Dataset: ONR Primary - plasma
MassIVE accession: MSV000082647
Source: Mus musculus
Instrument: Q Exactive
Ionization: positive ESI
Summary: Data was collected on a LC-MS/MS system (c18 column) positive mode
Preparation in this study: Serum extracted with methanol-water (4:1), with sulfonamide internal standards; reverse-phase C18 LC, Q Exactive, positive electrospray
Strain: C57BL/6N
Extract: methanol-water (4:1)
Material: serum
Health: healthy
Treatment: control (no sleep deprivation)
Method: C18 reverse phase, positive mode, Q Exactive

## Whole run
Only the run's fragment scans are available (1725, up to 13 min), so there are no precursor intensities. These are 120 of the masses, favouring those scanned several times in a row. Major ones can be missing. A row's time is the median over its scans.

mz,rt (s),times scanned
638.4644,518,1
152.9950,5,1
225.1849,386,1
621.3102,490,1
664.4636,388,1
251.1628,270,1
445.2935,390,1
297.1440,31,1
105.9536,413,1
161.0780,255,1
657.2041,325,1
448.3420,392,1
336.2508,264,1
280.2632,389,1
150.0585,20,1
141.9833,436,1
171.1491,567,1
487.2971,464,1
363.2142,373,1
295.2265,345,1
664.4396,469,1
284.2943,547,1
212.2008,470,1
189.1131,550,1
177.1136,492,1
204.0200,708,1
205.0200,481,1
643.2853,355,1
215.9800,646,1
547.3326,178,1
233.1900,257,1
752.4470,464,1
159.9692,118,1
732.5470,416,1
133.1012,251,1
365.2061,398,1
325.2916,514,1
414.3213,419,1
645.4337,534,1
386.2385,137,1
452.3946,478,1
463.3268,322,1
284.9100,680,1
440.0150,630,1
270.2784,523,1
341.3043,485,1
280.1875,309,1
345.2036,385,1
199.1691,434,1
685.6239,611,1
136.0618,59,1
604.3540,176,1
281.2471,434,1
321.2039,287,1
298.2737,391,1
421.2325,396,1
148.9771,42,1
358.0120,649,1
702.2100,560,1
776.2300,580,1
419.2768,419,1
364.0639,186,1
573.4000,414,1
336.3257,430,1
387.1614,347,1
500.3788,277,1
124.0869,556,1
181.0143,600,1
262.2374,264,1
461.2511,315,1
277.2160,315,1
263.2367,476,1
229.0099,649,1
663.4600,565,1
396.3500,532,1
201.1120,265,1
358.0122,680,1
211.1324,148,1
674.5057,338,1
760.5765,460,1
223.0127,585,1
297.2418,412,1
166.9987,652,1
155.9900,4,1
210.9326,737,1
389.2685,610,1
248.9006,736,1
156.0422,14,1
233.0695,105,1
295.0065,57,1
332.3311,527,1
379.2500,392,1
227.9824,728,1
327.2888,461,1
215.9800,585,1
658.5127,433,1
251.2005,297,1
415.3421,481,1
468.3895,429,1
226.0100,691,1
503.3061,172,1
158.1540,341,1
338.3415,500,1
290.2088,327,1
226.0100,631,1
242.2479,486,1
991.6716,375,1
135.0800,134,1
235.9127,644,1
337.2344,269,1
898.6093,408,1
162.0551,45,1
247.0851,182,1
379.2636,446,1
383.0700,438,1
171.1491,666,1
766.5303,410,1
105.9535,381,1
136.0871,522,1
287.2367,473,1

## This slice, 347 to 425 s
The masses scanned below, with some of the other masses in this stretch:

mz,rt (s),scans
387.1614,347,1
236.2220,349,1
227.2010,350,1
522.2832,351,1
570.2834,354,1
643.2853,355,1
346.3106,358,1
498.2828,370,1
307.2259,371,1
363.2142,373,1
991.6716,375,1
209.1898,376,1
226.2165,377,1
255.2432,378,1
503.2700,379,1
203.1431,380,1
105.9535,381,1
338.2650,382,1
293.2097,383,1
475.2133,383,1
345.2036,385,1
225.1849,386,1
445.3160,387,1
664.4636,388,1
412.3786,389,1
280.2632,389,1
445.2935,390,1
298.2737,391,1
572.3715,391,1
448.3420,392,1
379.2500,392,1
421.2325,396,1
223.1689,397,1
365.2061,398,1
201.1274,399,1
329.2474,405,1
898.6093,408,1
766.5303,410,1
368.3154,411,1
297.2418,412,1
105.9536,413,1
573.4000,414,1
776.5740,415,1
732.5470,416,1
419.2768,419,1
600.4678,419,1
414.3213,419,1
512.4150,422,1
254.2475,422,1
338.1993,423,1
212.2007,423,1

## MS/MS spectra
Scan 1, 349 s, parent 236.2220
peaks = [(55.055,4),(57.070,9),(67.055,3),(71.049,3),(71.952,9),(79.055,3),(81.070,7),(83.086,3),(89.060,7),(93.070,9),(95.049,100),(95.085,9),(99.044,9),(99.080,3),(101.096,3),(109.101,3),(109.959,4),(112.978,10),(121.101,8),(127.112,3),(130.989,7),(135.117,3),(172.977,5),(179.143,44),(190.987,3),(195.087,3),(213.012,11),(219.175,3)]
Composition C12H30NO3+; not identified further. This ion alone may not settle the call.

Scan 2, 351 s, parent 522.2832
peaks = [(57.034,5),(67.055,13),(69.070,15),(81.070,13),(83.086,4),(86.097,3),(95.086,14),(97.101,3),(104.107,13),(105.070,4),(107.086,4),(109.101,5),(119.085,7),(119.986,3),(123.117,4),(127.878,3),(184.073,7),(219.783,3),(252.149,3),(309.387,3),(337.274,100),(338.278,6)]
Ion C24H45NO9P+, likely [M+H]+ of C24H44NO9P; structure open. Likely class: Glycerophospholipids.
Peak assignments:
- 337.274: C21H37O3+
- 184.073: C5H15NO4P+
- 119.085: C9H11+
- 109.101: C8H13+
- 104.107: C5H14NO+
- 95.086: C7H11+
- 83.086: C6H11+
- 81.070: C6H9+
- 69.070: C5H9+
- 67.055: C5H7+
- 57.034: C3H5O+

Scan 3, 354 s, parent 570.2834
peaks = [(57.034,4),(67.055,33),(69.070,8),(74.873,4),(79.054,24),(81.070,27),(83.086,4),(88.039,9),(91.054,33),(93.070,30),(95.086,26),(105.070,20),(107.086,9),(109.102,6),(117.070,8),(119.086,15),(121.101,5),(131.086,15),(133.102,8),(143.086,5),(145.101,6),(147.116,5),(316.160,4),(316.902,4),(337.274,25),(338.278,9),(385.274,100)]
Composition C28H45NO9P+; not identified further. Likely class: Glycerophospholipids.
Peak assignments:
- 385.274: C25H37O3+
- 337.274: C21H37O3+
- 147.116: C11H15+
- 145.101: C11H13+
- 143.086: C11H11+
- 133.102: C10H13+
- 131.086: C10H11+
- 121.101: C9H13+
- 119.086: C9H11+
- 117.070: C9H9+
- 109.102: C8H13+
- 107.086: C8H11+
- 105.070: C8H9+
- 95.086: C7H11+
- 93.070: C7H9+
- 91.054: C7H7+
- 88.039: C3H6NO2+
- 81.070: C6H9+
- 79.054: C6H7+
- 69.070: C5H9+
- 67.055: C5H7+
- 57.034: C3H5O+

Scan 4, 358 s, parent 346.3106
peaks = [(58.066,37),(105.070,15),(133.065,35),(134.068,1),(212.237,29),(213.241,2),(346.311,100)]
Ion C23H40NO+, likely [M]+ of C23H40NO; structure open. Likely class: Benzene and substituted derivatives.
Structure candidates for C23H40NO [M]+, most likely first:
- CCCCCCCCCCCC[N+](C)(C)Cc1ccc(C(C)=O)cc1 (in silico), p=0.20
- dodecyl-dimethyl-[(2R)-1-oxo-1-phenylpropan-2-yl]azanium, CCCCCCCCCCCC[N+](C)(C)C(C)C(=O)c1ccccc1, p=0.03
- none of these, p=0.77
Peak assignments:
- 346.311: C23H40NO+ (precursor)
- 212.237: C14H30N+
- 133.065: C9H9O+
- 105.070: C8H9+
- 58.066: C3H8N+

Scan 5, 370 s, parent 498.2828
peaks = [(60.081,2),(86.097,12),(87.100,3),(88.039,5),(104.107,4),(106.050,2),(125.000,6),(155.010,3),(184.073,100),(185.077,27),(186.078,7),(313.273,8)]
A weak lead: LPS 16:0, C22H44NO9P, [M+H]+.
Peak assignments:
- 313.273: C19H37O3+
- 184.073: C5H15NO4P+
- 125.000: C2H6O4P+
- 88.039: C3H6NO2+
- 86.097: C5H12N+

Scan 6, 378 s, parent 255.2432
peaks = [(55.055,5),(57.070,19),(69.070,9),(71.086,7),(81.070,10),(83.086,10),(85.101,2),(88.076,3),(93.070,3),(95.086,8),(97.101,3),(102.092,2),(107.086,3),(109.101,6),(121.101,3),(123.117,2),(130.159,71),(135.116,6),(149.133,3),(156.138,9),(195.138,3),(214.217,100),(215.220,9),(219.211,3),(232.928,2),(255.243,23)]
Composition C15H31N2O+; not identified further.
Peak assignments:
- 255.243: C15H31N2O+ (precursor)
- 214.217: C13H28NO+ loss of C2H3N
- 156.138: C9H18NO+ loss of C6H13N
- 135.116: C10H15+
- 130.159: C8H20N+
- 109.101: C8H13+
- 95.086: C7H11+
- 83.086: C6H11+
- 81.070: C6H9+
- 71.086: C5H11+
- 69.070: C5H9+
- 57.070: C4H9+
- 55.055: C4H7+

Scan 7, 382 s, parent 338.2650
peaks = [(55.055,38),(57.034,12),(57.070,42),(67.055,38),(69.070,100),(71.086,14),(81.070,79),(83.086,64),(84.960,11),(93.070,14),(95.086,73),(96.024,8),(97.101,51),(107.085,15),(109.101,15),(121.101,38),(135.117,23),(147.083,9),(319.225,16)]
Small ions: 135.117 C10H15+, 121.101 C9H13+, 109.101 C8H13+, 107.085 C8H11+, 97.101 C7H13+, 95.086 C7H11+, 93.070 C7H9+, 83.086 C6H11+, 81.070 C6H9+, 71.086 C5H11+, 69.070 C5H9+, 67.055 C5H7+, 57.070 C4H9+, 57.034 C3H5O+, 55.055 C4H7+. Formula: undetermined. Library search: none.

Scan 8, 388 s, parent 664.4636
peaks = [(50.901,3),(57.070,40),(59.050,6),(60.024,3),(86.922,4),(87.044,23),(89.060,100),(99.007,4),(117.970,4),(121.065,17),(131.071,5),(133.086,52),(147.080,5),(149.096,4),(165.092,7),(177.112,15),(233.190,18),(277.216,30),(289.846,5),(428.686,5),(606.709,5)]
Ion C34H66NO11+, likely [M+NH4]+ of C34H62O11; structure open.
Structure candidates for C34H62O11 [M+NH4]+, most likely first:
- Oxtoxynol-10, CC(C)(C)CC(C)(C)c1ccc(OCCOCCOCCOCCOCCOCCOCCOCCOCCOCCO)cc1, p=0.48
- CCCCCCCCc1ccc(OCCOCCOCCOCCOCCOCCOCCOCCOCCOCCO)cc1, p=0.10
- none of these, p=0.42
Peak assignments:
- 277.216: C18H29O2+
- 233.190: C16H25O+
- 177.112: C8H17O4+
- 165.092: C10H13O2+
- 149.096: C10H13O+
- 147.080: C10H11O+
- 133.086: C6H13O3+
- 131.071: C6H11O3+
- 121.065: C8H9O+
- 99.007: C4H3O3+
- 89.060: C4H9O2+
- 87.044: C4H7O2+
- 59.050: C3H7O+
- 57.070: C4H9+

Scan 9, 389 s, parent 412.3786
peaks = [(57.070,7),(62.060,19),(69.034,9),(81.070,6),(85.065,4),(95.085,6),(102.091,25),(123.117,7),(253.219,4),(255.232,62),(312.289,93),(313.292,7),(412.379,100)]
Ion C25H50NO3+, likely [M+H]+ of C25H49NO3; structure open.
Structure candidates for C25H49NO3 [M+H]+, most likely first:
- CCCCCCCCCCCCCC(=O)OCCN1C(C)(C)CC(O)CC1(C)C (in silico), p=0.18
- none of these, p=0.82
Peak assignments:
- 412.379: C25H50NO3+ (precursor)
- 312.289: C19H38NO2+
- 255.232: C16H31O2+
- 123.117: C9H15+
- 102.091: C5H12NO+
- 95.085: C7H11+
- 85.065: C5H9O+
- 81.070: C6H9+
- 69.034: C4H5O+
- 62.060: C2H8NO+
- 57.070: C4H9+

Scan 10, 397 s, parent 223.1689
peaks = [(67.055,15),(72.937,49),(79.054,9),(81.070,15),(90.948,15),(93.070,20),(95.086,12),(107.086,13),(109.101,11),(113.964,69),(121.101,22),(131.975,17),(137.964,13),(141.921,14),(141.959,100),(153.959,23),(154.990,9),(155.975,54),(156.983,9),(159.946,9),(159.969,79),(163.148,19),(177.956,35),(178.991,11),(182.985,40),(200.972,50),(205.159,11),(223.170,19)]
Tentative composition C14H23O2+. Some main peaks are unassigned, so the spectrum may be mixed.

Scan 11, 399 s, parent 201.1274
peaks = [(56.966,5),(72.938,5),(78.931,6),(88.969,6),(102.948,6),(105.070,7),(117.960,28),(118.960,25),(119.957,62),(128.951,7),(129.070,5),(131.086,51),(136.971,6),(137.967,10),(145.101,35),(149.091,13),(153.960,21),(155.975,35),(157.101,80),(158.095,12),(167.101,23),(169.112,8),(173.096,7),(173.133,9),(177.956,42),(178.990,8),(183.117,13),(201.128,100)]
Composition C14H17O+; not identified further.

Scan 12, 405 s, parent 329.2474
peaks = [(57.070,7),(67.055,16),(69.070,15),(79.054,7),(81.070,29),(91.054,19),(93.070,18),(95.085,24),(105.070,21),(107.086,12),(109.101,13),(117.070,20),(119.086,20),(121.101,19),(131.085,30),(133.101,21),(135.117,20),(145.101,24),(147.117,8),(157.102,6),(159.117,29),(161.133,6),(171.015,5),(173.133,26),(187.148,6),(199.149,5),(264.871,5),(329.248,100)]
Likely the lipid FA 22:5;O (C22H34O3, [M+H-H2O]+).
Peak assignments:
- 329.248: C22H33O2+ (precursor)
- 199.149: C15H19+
- 187.148: C14H19+
- 173.133: C13H17+
- 161.133: C12H17+
- 159.117: C12H15+
- 157.102: C12H13+
- 147.117: C11H15+
- 145.101: C11H13+
- 135.117: C10H15+
- 133.101: C10H13+
- 131.085: C10H11+
- 121.101: C9H13+
- 119.086: C9H11+
- 117.070: C9H9+
- 109.101: C8H13+
- 107.086: C8H11+
- 105.070: C8H9+
- 95.085: C7H11+
- 93.070: C7H9+
- 91.054: C7H7+
- 81.070: C6H9+
- 79.054: C6H7+
- 69.070: C5H9+
- 67.055: C5H7+
- 57.070: C4H9+

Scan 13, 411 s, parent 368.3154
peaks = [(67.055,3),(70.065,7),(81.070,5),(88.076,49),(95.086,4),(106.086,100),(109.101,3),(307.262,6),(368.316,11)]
[M+H]+ of FA 18:2 amide of diethanolamine, C22H41NO3.
Peak assignments:
- 368.316: C22H42NO3+ (precursor)
- 307.262: C20H35O2+ loss of C2H7NO
- 106.086: C4H12NO2+
- 95.086: C7H11+
- 88.076: C4H10NO+
- 81.070: C6H9+
- 70.065: C4H8N+

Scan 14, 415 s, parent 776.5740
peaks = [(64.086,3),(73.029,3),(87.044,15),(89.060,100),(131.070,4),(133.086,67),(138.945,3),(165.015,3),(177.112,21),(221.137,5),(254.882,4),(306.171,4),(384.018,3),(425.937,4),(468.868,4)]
Tentative composition C38H82NO14+. Likely class: Organooxygen compounds.
Structure candidates for C38H78O14 [M+NH4]+, most likely first:
- CCCCCCCCCCCCOCCOCCOCCOCCOCCOCCOCCOCCOCCOCCOCCOCCOCCO, p=0.42
- none of these, p=0.58
Peak assignments:
- 221.137: C10H21O5+
- 177.112: C8H17O4+
- 133.086: C6H13O3+
- 89.060: C4H9O2+
- 87.044: C4H7O2+

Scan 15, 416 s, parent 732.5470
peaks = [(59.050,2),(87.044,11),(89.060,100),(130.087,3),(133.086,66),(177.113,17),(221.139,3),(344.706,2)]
Tentatively CCCCCCCCCCCCOCCOCCOCCOCCOCCOCCOCCOCCOCCOCCOCCOCCO or a related isomer (C36H74O13, [M+NH4]+). Likely class: Organooxygen compounds.
Peak assignments:
- 177.113: C8H17O4+
- 133.086: C6H13O3+
- 89.060: C4H9O2+
- 87.044: C4H7O2+

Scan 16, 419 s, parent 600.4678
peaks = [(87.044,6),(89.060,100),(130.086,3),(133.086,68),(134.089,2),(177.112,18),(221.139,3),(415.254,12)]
Likely Polidocanol, CCCCCCCCCCCCOCCOCCOCCOCCOCCOCCOCCOCCOCCO or a close isomer (C30H62O10, [M+NH4]+). Likely class: Organooxygen compounds.
Peak assignments:
- 415.254: C18H39O10+
- 177.112: C8H17O4+
- 133.086: C6H13O3+
- 89.060: C4H9O2+
- 87.044: C4H7O2+

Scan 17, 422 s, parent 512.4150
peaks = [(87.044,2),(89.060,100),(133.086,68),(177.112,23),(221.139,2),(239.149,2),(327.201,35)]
Ion C26H58NO8+, likely [M+NH4]+ of C26H54O8; structure open. Likely class: Organooxygen compounds.
Peak assignments:
- 327.201: C14H31O8+
- 177.112: C8H17O4+
- 133.086: C6H13O3+
- 89.060: C4H9O2+

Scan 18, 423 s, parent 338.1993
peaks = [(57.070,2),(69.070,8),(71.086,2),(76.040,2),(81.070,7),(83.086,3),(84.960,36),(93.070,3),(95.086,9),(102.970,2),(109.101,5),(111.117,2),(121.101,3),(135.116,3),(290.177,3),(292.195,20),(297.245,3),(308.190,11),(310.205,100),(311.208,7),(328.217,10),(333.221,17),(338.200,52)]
Mass differences fit CO to 310.205, CH2O to 308.190, CH2O2 to 292.195. Small ions: 109.101 C8H13+, 95.086 C7H11+, 81.070 C6H9+, 69.070 C5H9+. Formula: undetermined. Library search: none.

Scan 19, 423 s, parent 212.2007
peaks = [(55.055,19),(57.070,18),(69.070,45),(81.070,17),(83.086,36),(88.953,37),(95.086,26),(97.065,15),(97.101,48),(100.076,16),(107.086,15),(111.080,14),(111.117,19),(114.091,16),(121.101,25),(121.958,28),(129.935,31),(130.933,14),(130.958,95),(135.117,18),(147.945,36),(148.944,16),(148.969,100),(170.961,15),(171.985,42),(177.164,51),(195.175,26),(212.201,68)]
Composition C13H26NO+; not identified further. This scan alone may not settle the call.

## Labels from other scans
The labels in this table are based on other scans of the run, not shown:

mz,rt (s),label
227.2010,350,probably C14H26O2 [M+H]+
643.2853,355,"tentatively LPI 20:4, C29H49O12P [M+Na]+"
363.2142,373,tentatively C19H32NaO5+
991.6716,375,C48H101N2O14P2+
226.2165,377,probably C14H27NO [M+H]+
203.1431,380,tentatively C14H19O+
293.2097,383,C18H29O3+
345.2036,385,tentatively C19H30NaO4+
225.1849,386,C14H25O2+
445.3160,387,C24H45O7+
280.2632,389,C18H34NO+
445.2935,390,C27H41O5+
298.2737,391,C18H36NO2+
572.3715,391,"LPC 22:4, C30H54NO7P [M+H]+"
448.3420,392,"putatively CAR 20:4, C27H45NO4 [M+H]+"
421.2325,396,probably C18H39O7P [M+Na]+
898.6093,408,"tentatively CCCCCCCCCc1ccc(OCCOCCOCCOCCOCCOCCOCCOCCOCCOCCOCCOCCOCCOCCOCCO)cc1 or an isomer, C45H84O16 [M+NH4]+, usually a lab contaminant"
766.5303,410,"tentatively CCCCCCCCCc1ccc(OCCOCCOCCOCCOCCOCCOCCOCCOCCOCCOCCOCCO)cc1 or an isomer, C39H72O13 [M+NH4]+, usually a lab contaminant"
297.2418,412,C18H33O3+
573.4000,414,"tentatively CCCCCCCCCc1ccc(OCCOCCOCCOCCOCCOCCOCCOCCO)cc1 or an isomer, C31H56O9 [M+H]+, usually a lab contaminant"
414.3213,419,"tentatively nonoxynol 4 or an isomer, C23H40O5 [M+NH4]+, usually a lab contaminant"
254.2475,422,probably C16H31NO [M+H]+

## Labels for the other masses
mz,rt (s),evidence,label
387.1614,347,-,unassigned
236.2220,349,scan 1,probably C12H30NO3+
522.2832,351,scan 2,probably C24H44NO9P [M+H]+
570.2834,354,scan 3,C28H45NO9P+
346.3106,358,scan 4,probably C23H40NO [M]+
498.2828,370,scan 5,"tentatively LPS 16:0, C22H44NO9P [M+H]+"
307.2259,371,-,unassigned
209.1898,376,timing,probably [M+H-NH3]+ of the molecule that gives 226.2165 (C14H27NO)
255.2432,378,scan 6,C15H31N2O+
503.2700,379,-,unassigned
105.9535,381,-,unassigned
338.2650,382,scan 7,unassigned
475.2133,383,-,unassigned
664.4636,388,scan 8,probably C34H62O11 [M+NH4]+
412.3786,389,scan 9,probably C25H49NO3 [M+H]+
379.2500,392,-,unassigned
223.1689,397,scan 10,tentatively C14H23O2+ (the spectrum may be mixed)
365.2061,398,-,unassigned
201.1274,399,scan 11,probably C14H17O+
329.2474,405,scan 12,"likely FA 22:5;O, C22H34O3 [M+H-H2O]+"
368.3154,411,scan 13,"FA 18:2 amide of diethanolamine, C22H41NO3 [M+H]+, usually a lab contaminant"
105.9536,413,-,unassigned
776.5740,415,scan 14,"tentatively C38H82NO14+, in a PEG-type series, so probably a contaminant"
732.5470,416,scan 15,"tentatively CCCCCCCCCCCCOCCOCCOCCOCCOCCOCCOCCOCCOCCOCCOCCOCCO or an isomer, C36H74O13 [M+NH4]+, usually a lab contaminant"
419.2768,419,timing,"probably [M+Na]+ of the molecule that gives 414.3213 (tentatively nonoxynol 4 or an isomer), usually a lab contaminant"
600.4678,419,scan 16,"likely Polidocanol or an isomer, C30H62O10 [M+NH4]+, usually a lab contaminant"
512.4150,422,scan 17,"probably C26H54O8 [M+NH4]+, in a PEG-type series, so probably a contaminant"
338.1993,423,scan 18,unassigned
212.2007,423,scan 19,probably C13H26NO+

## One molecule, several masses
- At 377 s, 2 masses probably come from one molecule, C14H27NO: 226.2165 [M+H]+ and 209.1898 [M+H-NH3]+.
- At 419 s, 2 masses probably come from one molecule, tentatively nonoxynol 4 or an isomer (C23H40O5), usually a lab contaminant: 414.3213 [M+NH4]+ and 419.2768 [M+Na]+.